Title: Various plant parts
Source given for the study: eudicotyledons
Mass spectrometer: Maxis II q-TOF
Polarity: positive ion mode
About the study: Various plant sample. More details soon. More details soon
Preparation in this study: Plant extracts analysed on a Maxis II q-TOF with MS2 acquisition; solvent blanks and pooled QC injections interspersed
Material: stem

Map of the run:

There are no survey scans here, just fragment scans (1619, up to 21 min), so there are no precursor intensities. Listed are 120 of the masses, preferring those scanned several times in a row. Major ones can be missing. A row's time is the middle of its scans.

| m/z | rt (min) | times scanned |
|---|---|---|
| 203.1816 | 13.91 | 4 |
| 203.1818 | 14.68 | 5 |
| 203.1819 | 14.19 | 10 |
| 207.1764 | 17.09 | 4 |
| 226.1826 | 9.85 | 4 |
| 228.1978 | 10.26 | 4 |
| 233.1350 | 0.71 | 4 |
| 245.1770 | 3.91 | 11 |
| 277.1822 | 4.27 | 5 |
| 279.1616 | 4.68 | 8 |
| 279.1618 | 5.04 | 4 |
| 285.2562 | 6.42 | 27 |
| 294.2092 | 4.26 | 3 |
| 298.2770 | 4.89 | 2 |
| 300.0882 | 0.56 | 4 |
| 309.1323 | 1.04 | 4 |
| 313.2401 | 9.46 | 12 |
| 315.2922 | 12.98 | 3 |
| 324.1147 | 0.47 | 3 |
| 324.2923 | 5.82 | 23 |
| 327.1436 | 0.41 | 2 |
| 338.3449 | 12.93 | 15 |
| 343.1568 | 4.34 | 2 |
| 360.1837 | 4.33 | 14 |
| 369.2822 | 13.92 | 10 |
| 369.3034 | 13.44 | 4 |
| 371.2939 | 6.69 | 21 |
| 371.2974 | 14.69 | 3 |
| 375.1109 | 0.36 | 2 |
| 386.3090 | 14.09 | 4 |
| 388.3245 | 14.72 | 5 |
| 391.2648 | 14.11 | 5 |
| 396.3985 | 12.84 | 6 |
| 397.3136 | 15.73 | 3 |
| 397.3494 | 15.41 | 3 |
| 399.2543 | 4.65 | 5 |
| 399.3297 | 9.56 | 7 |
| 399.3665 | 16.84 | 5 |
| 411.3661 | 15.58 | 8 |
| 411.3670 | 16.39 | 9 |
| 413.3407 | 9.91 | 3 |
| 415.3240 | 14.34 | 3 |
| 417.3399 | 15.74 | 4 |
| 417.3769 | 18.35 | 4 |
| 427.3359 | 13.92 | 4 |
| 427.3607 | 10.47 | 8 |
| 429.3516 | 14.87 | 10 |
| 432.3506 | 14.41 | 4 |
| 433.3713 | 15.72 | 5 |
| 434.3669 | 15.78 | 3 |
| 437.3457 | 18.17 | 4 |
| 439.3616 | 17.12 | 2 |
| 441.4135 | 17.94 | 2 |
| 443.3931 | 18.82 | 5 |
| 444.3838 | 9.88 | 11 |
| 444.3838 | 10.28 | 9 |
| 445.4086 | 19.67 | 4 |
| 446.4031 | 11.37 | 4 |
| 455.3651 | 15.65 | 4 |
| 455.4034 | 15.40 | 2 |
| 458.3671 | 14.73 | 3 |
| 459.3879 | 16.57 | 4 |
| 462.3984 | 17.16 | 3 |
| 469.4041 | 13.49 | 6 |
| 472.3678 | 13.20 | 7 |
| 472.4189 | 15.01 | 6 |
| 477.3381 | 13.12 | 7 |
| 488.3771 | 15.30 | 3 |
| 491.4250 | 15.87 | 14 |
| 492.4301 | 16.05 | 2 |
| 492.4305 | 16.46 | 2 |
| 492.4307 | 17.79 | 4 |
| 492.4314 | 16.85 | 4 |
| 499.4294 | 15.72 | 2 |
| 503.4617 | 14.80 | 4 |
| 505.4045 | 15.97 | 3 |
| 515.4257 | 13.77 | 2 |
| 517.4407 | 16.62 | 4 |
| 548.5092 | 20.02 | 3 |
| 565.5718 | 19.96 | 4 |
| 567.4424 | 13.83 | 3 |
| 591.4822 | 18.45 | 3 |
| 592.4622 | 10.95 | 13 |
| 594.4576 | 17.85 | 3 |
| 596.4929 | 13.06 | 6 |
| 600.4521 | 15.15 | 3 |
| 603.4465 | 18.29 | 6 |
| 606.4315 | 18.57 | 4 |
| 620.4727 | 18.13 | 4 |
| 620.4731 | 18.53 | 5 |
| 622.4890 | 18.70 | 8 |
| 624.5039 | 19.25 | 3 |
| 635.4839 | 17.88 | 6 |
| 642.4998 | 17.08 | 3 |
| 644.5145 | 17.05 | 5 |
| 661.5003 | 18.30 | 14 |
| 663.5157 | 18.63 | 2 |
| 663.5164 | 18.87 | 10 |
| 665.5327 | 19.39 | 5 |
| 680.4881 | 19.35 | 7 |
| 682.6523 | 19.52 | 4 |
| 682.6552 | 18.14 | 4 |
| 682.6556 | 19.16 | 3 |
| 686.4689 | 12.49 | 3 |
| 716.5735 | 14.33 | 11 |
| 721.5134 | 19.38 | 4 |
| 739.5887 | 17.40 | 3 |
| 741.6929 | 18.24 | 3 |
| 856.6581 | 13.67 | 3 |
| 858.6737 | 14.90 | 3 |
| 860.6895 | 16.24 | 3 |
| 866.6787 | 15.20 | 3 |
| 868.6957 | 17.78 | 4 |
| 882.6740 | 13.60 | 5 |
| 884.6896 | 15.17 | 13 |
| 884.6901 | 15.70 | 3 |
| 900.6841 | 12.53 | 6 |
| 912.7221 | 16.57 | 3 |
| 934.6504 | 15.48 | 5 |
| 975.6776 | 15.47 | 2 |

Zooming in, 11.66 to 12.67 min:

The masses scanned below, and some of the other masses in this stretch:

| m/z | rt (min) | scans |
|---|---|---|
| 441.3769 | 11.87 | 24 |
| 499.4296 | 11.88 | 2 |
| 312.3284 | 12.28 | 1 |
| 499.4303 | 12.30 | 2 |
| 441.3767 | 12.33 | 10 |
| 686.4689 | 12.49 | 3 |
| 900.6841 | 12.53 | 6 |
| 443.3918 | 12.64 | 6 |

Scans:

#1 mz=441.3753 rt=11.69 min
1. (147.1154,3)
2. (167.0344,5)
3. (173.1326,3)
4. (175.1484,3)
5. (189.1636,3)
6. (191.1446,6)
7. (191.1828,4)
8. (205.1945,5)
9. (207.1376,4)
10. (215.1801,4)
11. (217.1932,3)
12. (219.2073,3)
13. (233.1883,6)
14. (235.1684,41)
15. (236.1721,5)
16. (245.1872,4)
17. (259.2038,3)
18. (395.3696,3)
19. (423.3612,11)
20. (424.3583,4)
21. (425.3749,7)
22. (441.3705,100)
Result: Tentative composition C30H49O2+.
Peak assignments:
  m/z 147.1154 C11H15+
  m/z 173.1326 C13H17+
  m/z 175.1484 C13H19+
  m/z 189.1636 C14H21+
  m/z 191.1446 C13H19O+
  m/z 205.1945 C15H25+
  m/z 207.1376 C13H19O2+
  m/z 215.1801 C16H23+
  m/z 217.1932 C16H25+
  m/z 233.1883 C16H25O+
  m/z 235.1684 C15H23O2+
  m/z 245.1872 C17H25O+
  m/z 259.2038 C18H27O+
  m/z 395.3696 C29H47+
  m/z 423.3612 C30H47O+
  m/z 441.3705 precursor

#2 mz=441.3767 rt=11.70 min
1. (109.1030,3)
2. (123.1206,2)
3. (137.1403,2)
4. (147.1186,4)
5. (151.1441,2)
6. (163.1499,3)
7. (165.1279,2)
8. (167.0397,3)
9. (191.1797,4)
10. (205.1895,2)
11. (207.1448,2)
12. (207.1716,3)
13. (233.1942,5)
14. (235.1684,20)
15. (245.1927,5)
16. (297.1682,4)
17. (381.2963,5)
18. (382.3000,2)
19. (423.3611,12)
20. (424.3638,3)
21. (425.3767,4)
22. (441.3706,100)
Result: Ion formula C30H49O2+; adduct and structure open. This scan alone may not settle the call.

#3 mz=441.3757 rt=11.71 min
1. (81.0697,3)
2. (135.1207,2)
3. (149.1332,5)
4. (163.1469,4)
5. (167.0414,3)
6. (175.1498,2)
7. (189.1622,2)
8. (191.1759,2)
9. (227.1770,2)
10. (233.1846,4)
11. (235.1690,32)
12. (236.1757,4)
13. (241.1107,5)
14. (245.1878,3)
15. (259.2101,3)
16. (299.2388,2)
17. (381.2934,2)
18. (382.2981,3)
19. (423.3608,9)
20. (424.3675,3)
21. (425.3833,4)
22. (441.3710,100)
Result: C30H49O2+; most likely C30H48O2 as [M+H]+. No structure assigned. This scan alone may not settle the call.
Peak assignments:
  m/z 81.0697 C6H9+
  m/z 163.1469 C12H19+
  m/z 175.1498 C13H19+
  m/z 189.1622 C14H21+
  m/z 227.1770 C17H23+
  m/z 235.1690 C15H23O2+
  m/z 245.1878 C17H25O+
  m/z 299.2388 C21H31O+
  m/z 423.3608 C30H47O+
  m/z 441.3710 precursor

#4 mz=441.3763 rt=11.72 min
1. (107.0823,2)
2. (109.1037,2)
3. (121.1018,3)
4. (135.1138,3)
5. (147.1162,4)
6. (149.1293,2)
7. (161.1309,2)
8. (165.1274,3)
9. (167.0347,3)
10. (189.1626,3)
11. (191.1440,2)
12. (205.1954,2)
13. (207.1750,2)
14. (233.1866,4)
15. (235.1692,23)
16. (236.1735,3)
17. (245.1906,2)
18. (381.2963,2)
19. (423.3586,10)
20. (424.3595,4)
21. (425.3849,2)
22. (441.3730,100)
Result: Tentative composition C30H49O2+.
Chance of each structure for C30H48O2 [M+H]+:
  11-oxo-alpha-amyrin, CC1CCC2(C)CCC3(C)C(=CC(=O)C4C5(C)CCC(O)C(C)(C)C5CCC43C)C2C1C 0.14
  other 0.86
Peak assignments:
  m/z 147.1162 C11H15+
  m/z 161.1309 C12H17+
  m/z 165.1274 C11H17O+
  m/z 189.1626 C14H21+
  m/z 191.1440 C13H19O+
  m/z 205.1954 C15H25+
  m/z 207.1750 C14H23O+
  m/z 235.1692 C15H23O2+
  m/z 245.1906 C17H25O+
  m/z 423.3586 C30H47O+
  m/z 441.3730 precursor

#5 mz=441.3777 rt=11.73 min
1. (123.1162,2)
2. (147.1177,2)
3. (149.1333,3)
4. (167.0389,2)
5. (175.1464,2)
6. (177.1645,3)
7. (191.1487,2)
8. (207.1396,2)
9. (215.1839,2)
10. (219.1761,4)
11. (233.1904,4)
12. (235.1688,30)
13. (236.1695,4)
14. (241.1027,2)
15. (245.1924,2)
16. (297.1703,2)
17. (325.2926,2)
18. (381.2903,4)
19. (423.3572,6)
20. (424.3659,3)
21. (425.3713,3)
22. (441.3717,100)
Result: Tentative composition C30H49O2+. This scan alone may not settle the call.
Peak assignments:
  m/z 123.1162 C9H15+
  m/z 147.1177 C11H15+
  m/z 175.1464 C13H19+
  m/z 177.1645 C13H21+
  m/z 207.1396 C13H19O2+
  m/z 219.1761 C15H23O+
  m/z 233.1904 C16H25O+
  m/z 235.1688 C15H23O2+
  m/z 245.1924 C17H25O+
  m/z 423.3572 C30H47O+
  m/z 441.3717 precursor

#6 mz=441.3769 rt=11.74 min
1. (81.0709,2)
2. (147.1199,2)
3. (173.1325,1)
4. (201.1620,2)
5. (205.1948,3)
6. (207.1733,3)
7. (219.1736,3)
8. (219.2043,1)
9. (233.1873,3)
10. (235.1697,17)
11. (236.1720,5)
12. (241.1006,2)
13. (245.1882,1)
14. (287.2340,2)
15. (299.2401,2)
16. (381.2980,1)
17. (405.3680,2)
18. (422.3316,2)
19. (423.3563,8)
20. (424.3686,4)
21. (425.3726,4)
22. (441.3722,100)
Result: Ion formula C30H49O2+; adduct and structure open. This scan alone may not settle the call.
Peak assignments:
  m/z 81.0709 C6H9+
  m/z 173.1325 C13H17+
  m/z 201.1620 C15H21+
  m/z 205.1948 C15H25+
  m/z 207.1733 C14H23O+
  m/z 219.1736 C15H23O+
  m/z 233.1873 C16H25O+
  m/z 235.1697 C15H23O2+
  m/z 245.1882 C17H25O+
  m/z 287.2340 C20H31O+
  m/z 423.3563 C30H47O+
  m/z 441.3722 precursor

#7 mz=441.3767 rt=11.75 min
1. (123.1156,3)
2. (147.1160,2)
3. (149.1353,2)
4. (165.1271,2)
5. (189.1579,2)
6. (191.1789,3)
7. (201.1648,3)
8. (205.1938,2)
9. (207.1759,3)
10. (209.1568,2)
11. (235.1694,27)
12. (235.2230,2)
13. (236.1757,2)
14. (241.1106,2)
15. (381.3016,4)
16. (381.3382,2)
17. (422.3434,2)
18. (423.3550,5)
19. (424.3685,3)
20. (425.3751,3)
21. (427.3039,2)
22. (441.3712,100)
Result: Tentative composition C30H49O2+. This scan alone may not settle the call.
Peak assignments:
  m/z 123.1156 C9H15+
  m/z 147.1160 C11H15+
  m/z 165.1271 C11H17O+
  m/z 191.1789 C14H23+
  m/z 201.1648 C15H21+
  m/z 205.1938 C15H25+
  m/z 207.1759 C14H23O+
  m/z 235.1694 C15H23O2+
  m/z 441.3712 precursor

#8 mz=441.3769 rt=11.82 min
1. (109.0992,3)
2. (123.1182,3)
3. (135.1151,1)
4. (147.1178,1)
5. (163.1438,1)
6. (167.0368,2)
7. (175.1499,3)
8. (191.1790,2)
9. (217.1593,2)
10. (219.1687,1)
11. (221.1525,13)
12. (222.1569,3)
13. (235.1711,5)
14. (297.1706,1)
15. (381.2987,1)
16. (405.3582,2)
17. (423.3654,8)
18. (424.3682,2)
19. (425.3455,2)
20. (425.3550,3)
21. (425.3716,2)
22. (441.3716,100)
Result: C30H49O2+; most likely C30H48O2 as [M+H]+. No structure assigned.
Peak assignments:
  m/z 109.0992 C8H13+
  m/z 123.1182 C9H15+
  m/z 135.1151 C10H15+
  m/z 147.1178 C11H15+
  m/z 175.1499 C13H19+
  m/z 191.1790 C14H23+
  m/z 217.1593 C15H21O+
  m/z 221.1525 C14H21O2+
  m/z 235.1711 C15H23O2+
  m/z 423.3654 C30H47O+
  m/z 425.3455 C29H45O2+
  m/z 441.3716 precursor

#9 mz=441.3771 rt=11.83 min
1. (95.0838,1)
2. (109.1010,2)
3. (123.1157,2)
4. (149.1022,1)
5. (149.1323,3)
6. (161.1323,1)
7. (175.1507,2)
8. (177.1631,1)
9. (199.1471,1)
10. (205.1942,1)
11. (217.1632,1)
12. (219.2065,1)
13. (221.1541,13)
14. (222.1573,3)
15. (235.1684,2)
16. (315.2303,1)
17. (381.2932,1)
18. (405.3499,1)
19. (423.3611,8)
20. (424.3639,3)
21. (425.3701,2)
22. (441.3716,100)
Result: C30H49O2+; most likely C30H48O2 as [M+H]+. No structure assigned.
Peak assignments:
  m/z 95.0838 C7H11+
  m/z 109.1010 C8H13+
  m/z 123.1157 C9H15+
  m/z 161.1323 C12H17+
  m/z 177.1631 C13H21+
  m/z 199.1471 C15H19+
  m/z 205.1942 C15H25+
  m/z 221.1541 C14H21O2+
  m/z 235.1684 C15H23O2+
  m/z 315.2303 C21H31O2+
  m/z 405.3499 C30H45+
  m/z 423.3611 C30H47O+
  m/z 441.3716 precursor

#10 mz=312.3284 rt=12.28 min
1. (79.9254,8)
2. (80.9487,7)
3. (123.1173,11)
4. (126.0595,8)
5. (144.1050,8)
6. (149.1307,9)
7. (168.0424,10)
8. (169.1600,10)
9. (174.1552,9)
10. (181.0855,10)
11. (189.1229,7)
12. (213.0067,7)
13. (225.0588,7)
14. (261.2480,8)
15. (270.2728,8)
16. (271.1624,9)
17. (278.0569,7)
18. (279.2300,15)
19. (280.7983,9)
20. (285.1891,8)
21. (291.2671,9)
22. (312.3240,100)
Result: Tentative composition C20H42NO+. This scan alone may not settle the call.

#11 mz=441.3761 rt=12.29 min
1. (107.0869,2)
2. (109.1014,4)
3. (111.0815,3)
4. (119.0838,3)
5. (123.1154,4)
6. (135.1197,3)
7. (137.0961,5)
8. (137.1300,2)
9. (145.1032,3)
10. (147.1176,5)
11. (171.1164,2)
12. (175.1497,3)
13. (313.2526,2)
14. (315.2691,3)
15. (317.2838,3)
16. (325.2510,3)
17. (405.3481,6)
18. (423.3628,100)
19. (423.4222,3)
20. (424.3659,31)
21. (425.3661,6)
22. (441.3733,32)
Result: C30H49O2+; most likely C30H48O2 as [M+H]+. No structure assigned.
Peak assignments:
  m/z 109.1014 C8H13+
  m/z 123.1154 C9H15+
  m/z 137.0961 C9H13O+
  m/z 147.1176 C11H15+
  m/z 405.3481 C30H45+
  m/z 423.3628 C30H47O+
  m/z 441.3733 precursor

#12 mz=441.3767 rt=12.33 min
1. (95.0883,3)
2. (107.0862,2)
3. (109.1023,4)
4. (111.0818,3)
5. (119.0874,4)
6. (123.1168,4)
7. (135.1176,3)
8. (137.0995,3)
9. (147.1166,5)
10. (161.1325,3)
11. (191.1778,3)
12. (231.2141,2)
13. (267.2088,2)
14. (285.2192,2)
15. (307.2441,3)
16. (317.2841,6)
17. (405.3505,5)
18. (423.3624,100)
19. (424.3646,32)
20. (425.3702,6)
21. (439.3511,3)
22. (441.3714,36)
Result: C30H49O2+; most likely C30H48O2 as [M+H]+. No structure assigned.
Peak assignments:
  m/z 109.1023 C8H13+
  m/z 147.1166 C11H15+
  m/z 317.2841 C22H37O+
  m/z 405.3505 C30H45+
  m/z 423.3624 C30H47O+
  m/z 441.3714 precursor

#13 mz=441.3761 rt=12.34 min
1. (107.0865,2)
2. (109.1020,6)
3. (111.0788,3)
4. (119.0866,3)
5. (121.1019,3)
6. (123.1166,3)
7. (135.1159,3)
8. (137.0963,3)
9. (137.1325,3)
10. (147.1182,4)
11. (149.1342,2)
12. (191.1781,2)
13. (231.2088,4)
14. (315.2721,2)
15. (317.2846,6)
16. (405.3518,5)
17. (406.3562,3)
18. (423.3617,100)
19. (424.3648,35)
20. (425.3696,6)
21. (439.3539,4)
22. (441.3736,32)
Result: C30H49O2+; most likely C30H48O2 as [M+H]+. No structure assigned.
Peak assignments:
  m/z 109.1020 C8H13+
  m/z 231.2088 C17H27+
  m/z 317.2846 C22H37O+
  m/z 405.3518 C30H45+
  m/z 423.3617 C30H47O+
  m/z 441.3736 precursor

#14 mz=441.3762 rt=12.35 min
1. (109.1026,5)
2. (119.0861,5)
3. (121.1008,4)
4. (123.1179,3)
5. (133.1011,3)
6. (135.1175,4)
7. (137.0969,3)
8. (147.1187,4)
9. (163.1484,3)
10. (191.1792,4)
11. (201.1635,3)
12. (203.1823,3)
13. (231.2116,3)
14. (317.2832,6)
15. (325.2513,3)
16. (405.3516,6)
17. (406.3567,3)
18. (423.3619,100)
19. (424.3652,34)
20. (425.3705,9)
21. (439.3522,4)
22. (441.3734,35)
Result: C30H49O2+; most likely C30H48O2 as [M+H]+. No structure assigned.
Peak assignments:
  m/z 109.1026 C8H13+
  m/z 119.0861 C9H11+
  m/z 135.1175 C10H15+
  m/z 191.1792 C14H23+
  m/z 317.2832 C22H37O+
  m/z 405.3516 C30H45+
  m/z 423.3619 C30H47O+
  m/z 441.3734 precursor

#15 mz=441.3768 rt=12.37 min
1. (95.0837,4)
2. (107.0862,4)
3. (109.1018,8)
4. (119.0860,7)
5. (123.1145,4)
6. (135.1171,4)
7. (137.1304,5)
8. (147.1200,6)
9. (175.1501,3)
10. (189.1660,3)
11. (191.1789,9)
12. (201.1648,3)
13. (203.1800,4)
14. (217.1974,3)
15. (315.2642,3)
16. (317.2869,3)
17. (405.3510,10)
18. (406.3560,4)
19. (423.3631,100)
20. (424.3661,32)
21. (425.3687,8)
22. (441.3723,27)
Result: C30H49O2+; most likely C30H48O2 as [M+H]+. No structure assigned.
Peak assignments:
  m/z 109.1018 C8H13+
  m/z 119.0860 C9H11+
  m/z 137.1304 C10H17+
  m/z 191.1789 C14H23+
  m/z 405.3510 C30H45+
  m/z 423.3631 C30H47O+
  m/z 441.3723 precursor

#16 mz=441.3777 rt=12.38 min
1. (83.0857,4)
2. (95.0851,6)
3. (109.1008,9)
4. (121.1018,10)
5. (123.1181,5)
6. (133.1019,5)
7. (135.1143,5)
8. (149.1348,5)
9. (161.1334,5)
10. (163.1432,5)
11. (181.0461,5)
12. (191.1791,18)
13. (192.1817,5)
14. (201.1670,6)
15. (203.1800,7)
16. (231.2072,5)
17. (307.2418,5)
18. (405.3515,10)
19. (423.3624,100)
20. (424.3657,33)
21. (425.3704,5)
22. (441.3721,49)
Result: C30H49O2+; most likely C30H48O2 as [M+H]+. No structure assigned.
Peak assignments:
  m/z 83.0857 C6H11+
  m/z 95.0851 C7H11+
  m/z 109.1008 C8H13+
  m/z 123.1181 C9H15+
  m/z 133.1019 C10H13+
  m/z 161.1334 C12H17+
  m/z 191.1791 C14H23+
  m/z 203.1800 C15H23+
  m/z 405.3515 C30H45+
  m/z 423.3624 C30H47O+
  m/z 441.3721 precursor

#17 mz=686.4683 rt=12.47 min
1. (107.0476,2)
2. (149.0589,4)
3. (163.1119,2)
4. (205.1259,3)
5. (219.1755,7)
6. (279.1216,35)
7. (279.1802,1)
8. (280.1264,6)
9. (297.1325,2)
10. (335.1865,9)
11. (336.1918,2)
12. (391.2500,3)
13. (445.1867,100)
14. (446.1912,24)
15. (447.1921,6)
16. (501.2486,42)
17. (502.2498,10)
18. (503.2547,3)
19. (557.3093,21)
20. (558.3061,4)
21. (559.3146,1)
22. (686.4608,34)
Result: Tentative composition C40H64NO8+. This scan alone may not settle the call.
Chance of each structure for C40H60O8 [M+NH4]+:
  CC(C)(C)c1cc(CCC(=O)OCC2(COC(=O)CCc3cc(C(C)(C)C)c(O)c(C(C)(C)C)c3)COCOC2)cc(C(C)(C)C)c1O (in silico) 0.11
  other 0.89
Peak assignments:
  m/z 149.0589 C9H9O2+
  m/z 219.1755 C15H23O+
  m/z 279.1216 C15H19O5+
  m/z 335.1865 C19H27O5+
  m/z 445.1867 C24H29O8+
  m/z 501.2486 C28H37O8+
  m/z 557.3093 C32H45O8+
  m/z 558.3061 C31H44NO8+
  m/z 686.4608 precursor

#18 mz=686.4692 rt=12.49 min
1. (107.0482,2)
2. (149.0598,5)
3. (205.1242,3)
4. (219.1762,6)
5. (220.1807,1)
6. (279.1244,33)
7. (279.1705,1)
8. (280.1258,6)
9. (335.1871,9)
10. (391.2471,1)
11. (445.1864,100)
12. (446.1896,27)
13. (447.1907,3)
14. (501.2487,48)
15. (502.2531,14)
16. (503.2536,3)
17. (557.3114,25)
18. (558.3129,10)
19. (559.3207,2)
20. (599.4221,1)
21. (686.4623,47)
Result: Tentative composition C40H64NO8+. This scan alone may not settle the call.
Peak assignments:
  m/z 149.0598 C9H9O2+
  m/z 219.1762 C15H23O+
  m/z 445.1864 C24H29O8+
  m/z 501.2487 C28H37O8+
  m/z 557.3114 C32H45O8+
  m/z 686.4623 precursor

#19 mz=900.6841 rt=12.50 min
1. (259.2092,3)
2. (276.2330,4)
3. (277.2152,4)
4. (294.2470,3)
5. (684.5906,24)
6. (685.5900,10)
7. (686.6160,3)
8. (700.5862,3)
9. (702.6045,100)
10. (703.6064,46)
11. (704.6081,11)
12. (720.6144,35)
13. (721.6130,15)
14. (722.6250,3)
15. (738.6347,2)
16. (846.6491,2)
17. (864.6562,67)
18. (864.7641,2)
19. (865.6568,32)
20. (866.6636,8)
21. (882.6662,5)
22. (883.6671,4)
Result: A weak lead: HexCer 44:3;O6, C50H93NO12, [M+H]+.
Peak assignments:
  m/z 277.2152 C18H29O2+
  m/z 685.5900 C41H81O7+
  m/z 702.6045 C44H80NO5+
  m/z 720.6144 C44H82NO6+
  m/z 864.6562 C50H90NO10+
  m/z 882.6662 C50H92NO11+

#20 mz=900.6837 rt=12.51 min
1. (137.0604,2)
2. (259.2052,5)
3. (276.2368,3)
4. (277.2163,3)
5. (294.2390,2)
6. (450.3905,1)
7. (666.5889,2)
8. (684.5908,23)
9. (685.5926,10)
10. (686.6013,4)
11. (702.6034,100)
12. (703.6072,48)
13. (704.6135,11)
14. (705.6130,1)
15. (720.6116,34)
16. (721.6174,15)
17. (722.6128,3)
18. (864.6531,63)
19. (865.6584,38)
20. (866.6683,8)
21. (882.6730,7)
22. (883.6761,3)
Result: A weak lead: HexCer 44:3;O6, C50H93NO12, [M+H]+.
Peak assignments:
  m/z 259.2052 C18H27O+
  m/z 702.6034 C44H80NO5+
  m/z 720.6116 C44H82NO6+
  m/z 864.6531 C50H90NO10+
  m/z 882.6730 C50H92NO11+

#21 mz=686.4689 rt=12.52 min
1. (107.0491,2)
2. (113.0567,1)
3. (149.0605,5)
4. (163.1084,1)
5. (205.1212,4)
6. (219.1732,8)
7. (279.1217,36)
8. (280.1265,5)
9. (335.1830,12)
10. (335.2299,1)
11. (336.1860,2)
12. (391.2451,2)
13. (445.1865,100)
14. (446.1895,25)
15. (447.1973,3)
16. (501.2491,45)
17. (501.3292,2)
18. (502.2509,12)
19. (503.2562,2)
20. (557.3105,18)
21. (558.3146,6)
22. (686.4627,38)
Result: C40H64NO8+; most likely C40H60O8 as [M+NH4]+. No structure assigned. This scan alone may not settle the call.
Chance of each structure for C40H60O8 [M+NH4]+:
  CC(C)(C)c1cc(CCC(=O)OCC2(COC(=O)CCc3cc(C(C)(C)C)c(O)c(C(C)(C)C)c3)COCOC2)cc(C(C)(C)C)c1O (in silico) 0.11
  CC(COC=O)(COC(=O)CCc1cc(C(C)(C)C)c(O)c(C(C)(C)C)c1)COC(=O)CCc1cc(C(C)(C)C)c(O)c(C(C)(C)C)c1 0.08
  other 0.81
Peak assignments:
  m/z 149.0605 C9H9O2+
  m/z 219.1732 C15H23O+
  m/z 279.1217 C15H19O5+
  m/z 335.1830 C19H27O5+
  m/z 445.1865 C24H29O8+
  m/z 501.2491 C28H37O8+
  m/z 557.3105 C32H45O8+
  m/z 686.4627 precursor

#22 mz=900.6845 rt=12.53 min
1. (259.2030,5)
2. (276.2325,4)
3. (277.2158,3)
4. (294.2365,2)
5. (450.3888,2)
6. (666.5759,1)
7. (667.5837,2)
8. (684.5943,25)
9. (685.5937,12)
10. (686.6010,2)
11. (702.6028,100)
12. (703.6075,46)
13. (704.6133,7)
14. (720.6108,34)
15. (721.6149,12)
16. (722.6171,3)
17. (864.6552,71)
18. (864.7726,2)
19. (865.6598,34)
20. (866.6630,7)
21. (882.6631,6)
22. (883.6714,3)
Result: A weak lead: HexCer 44:3;O6, C50H93NO12, [M+H]+.
Peak assignments:
  m/z 259.2030 C18H27O+
  m/z 685.5937 C41H81O7+
  m/z 702.6028 C44H80NO5+
  m/z 720.6108 C44H82NO6+
  m/z 864.6552 C50H90NO10+
  m/z 882.6631 C50H92NO11+

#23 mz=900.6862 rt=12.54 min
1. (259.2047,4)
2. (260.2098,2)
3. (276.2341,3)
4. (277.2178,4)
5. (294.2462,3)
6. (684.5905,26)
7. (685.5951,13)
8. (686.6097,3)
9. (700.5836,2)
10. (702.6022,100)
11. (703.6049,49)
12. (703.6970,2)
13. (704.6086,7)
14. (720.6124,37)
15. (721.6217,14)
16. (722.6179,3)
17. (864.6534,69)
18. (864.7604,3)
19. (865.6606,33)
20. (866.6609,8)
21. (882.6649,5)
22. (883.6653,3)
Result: A weak lead: HexCer 44:3;O6, C50H93NO12, [M+H]+.
Peak assignments:
  m/z 259.2047 C18H27O+
  m/z 277.2178 C18H29O2+
  m/z 685.5951 C41H81O7+
  m/z 702.6022 C44H80NO5+
  m/z 720.6124 C44H82NO6+
  m/z 721.6217 C41H85O9+
  m/z 864.6534 C50H90NO10+
  m/z 882.6649 C50H92NO11+

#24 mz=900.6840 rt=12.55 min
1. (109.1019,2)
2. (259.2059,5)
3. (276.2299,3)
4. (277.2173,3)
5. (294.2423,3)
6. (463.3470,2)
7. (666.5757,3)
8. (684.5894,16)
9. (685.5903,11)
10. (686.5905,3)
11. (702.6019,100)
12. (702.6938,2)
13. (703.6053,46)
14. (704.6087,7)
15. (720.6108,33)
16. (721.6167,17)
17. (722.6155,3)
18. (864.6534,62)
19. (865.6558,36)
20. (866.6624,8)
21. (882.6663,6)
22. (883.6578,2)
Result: A weak lead: HexCer 44:3;O6, C50H93NO12, [M+H]+.
Peak assignments:
  m/z 259.2059 C18H27O+
  m/z 685.5903 C41H81O7+
  m/z 702.6019 C44H80NO5+
  m/z 720.6108 C44H82NO6+
  m/z 864.6534 C50H90NO10+
  m/z 882.6663 C50H92NO11+

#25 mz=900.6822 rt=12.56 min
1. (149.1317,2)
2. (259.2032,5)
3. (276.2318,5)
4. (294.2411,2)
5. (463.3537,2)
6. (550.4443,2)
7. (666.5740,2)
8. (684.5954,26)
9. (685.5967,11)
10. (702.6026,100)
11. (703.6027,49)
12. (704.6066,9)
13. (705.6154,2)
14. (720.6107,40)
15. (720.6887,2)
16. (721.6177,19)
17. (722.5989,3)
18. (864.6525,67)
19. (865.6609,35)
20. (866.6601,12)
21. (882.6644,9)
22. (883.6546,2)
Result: A weak lead: HexCer 44:3;O6, C50H93NO12, [M+H]+.
Peak assignments:
  m/z 259.2032 C18H27O+
  m/z 276.2318 C18H30NO+
  m/z 702.6026 C44H80NO5+
  m/z 720.6107 C44H82NO6+
  m/z 864.6525 C50H90NO10+
  m/z 882.6644 C50H92NO11+

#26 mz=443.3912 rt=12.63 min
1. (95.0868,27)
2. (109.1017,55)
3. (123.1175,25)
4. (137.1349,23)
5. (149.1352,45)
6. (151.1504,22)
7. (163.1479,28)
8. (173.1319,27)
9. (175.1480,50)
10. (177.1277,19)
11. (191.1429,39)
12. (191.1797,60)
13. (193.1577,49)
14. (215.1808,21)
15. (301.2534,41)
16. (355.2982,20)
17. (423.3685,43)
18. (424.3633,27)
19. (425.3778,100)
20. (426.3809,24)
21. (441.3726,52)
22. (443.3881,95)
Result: Tentative composition C30H51O2+.
Peak assignments:
  m/z 95.0868 C7H11+
  m/z 109.1017 C8H13+
  m/z 123.1175 C9H15+
  m/z 163.1479 C12H19+
  m/z 173.1319 C13H17+
  m/z 175.1480 C13H19+
  m/z 177.1277 C12H17O+
  m/z 191.1429 C13H19O+
  m/z 191.1797 C14H23+
  m/z 193.1577 C13H21O+
  m/z 215.1808 C16H23+
  m/z 301.2534 C21H33O+
  m/z 355.2982 C25H39O+
  m/z 425.3778 C30H49O+
  m/z 443.3881 precursor

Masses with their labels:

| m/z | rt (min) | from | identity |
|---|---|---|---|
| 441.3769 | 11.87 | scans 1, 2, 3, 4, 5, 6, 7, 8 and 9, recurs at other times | probably C30H48O2 [M+H]+ (perhaps background, or a peak's tail) |
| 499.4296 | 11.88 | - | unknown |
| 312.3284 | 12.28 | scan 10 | tentatively C20H42NO+ |
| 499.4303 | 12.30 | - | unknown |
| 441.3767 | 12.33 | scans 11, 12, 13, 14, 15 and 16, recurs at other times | probably C30H48O2 [M+H]+ (perhaps background, or a peak's tail) |
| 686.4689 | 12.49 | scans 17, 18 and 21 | probably C40H60O8 [M+NH4]+ |
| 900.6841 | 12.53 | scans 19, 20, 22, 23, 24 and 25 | tentatively HexCer 44:3;O6, C50H93NO12 [M+H]+ |
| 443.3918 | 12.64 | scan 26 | tentatively C30H51O2+ |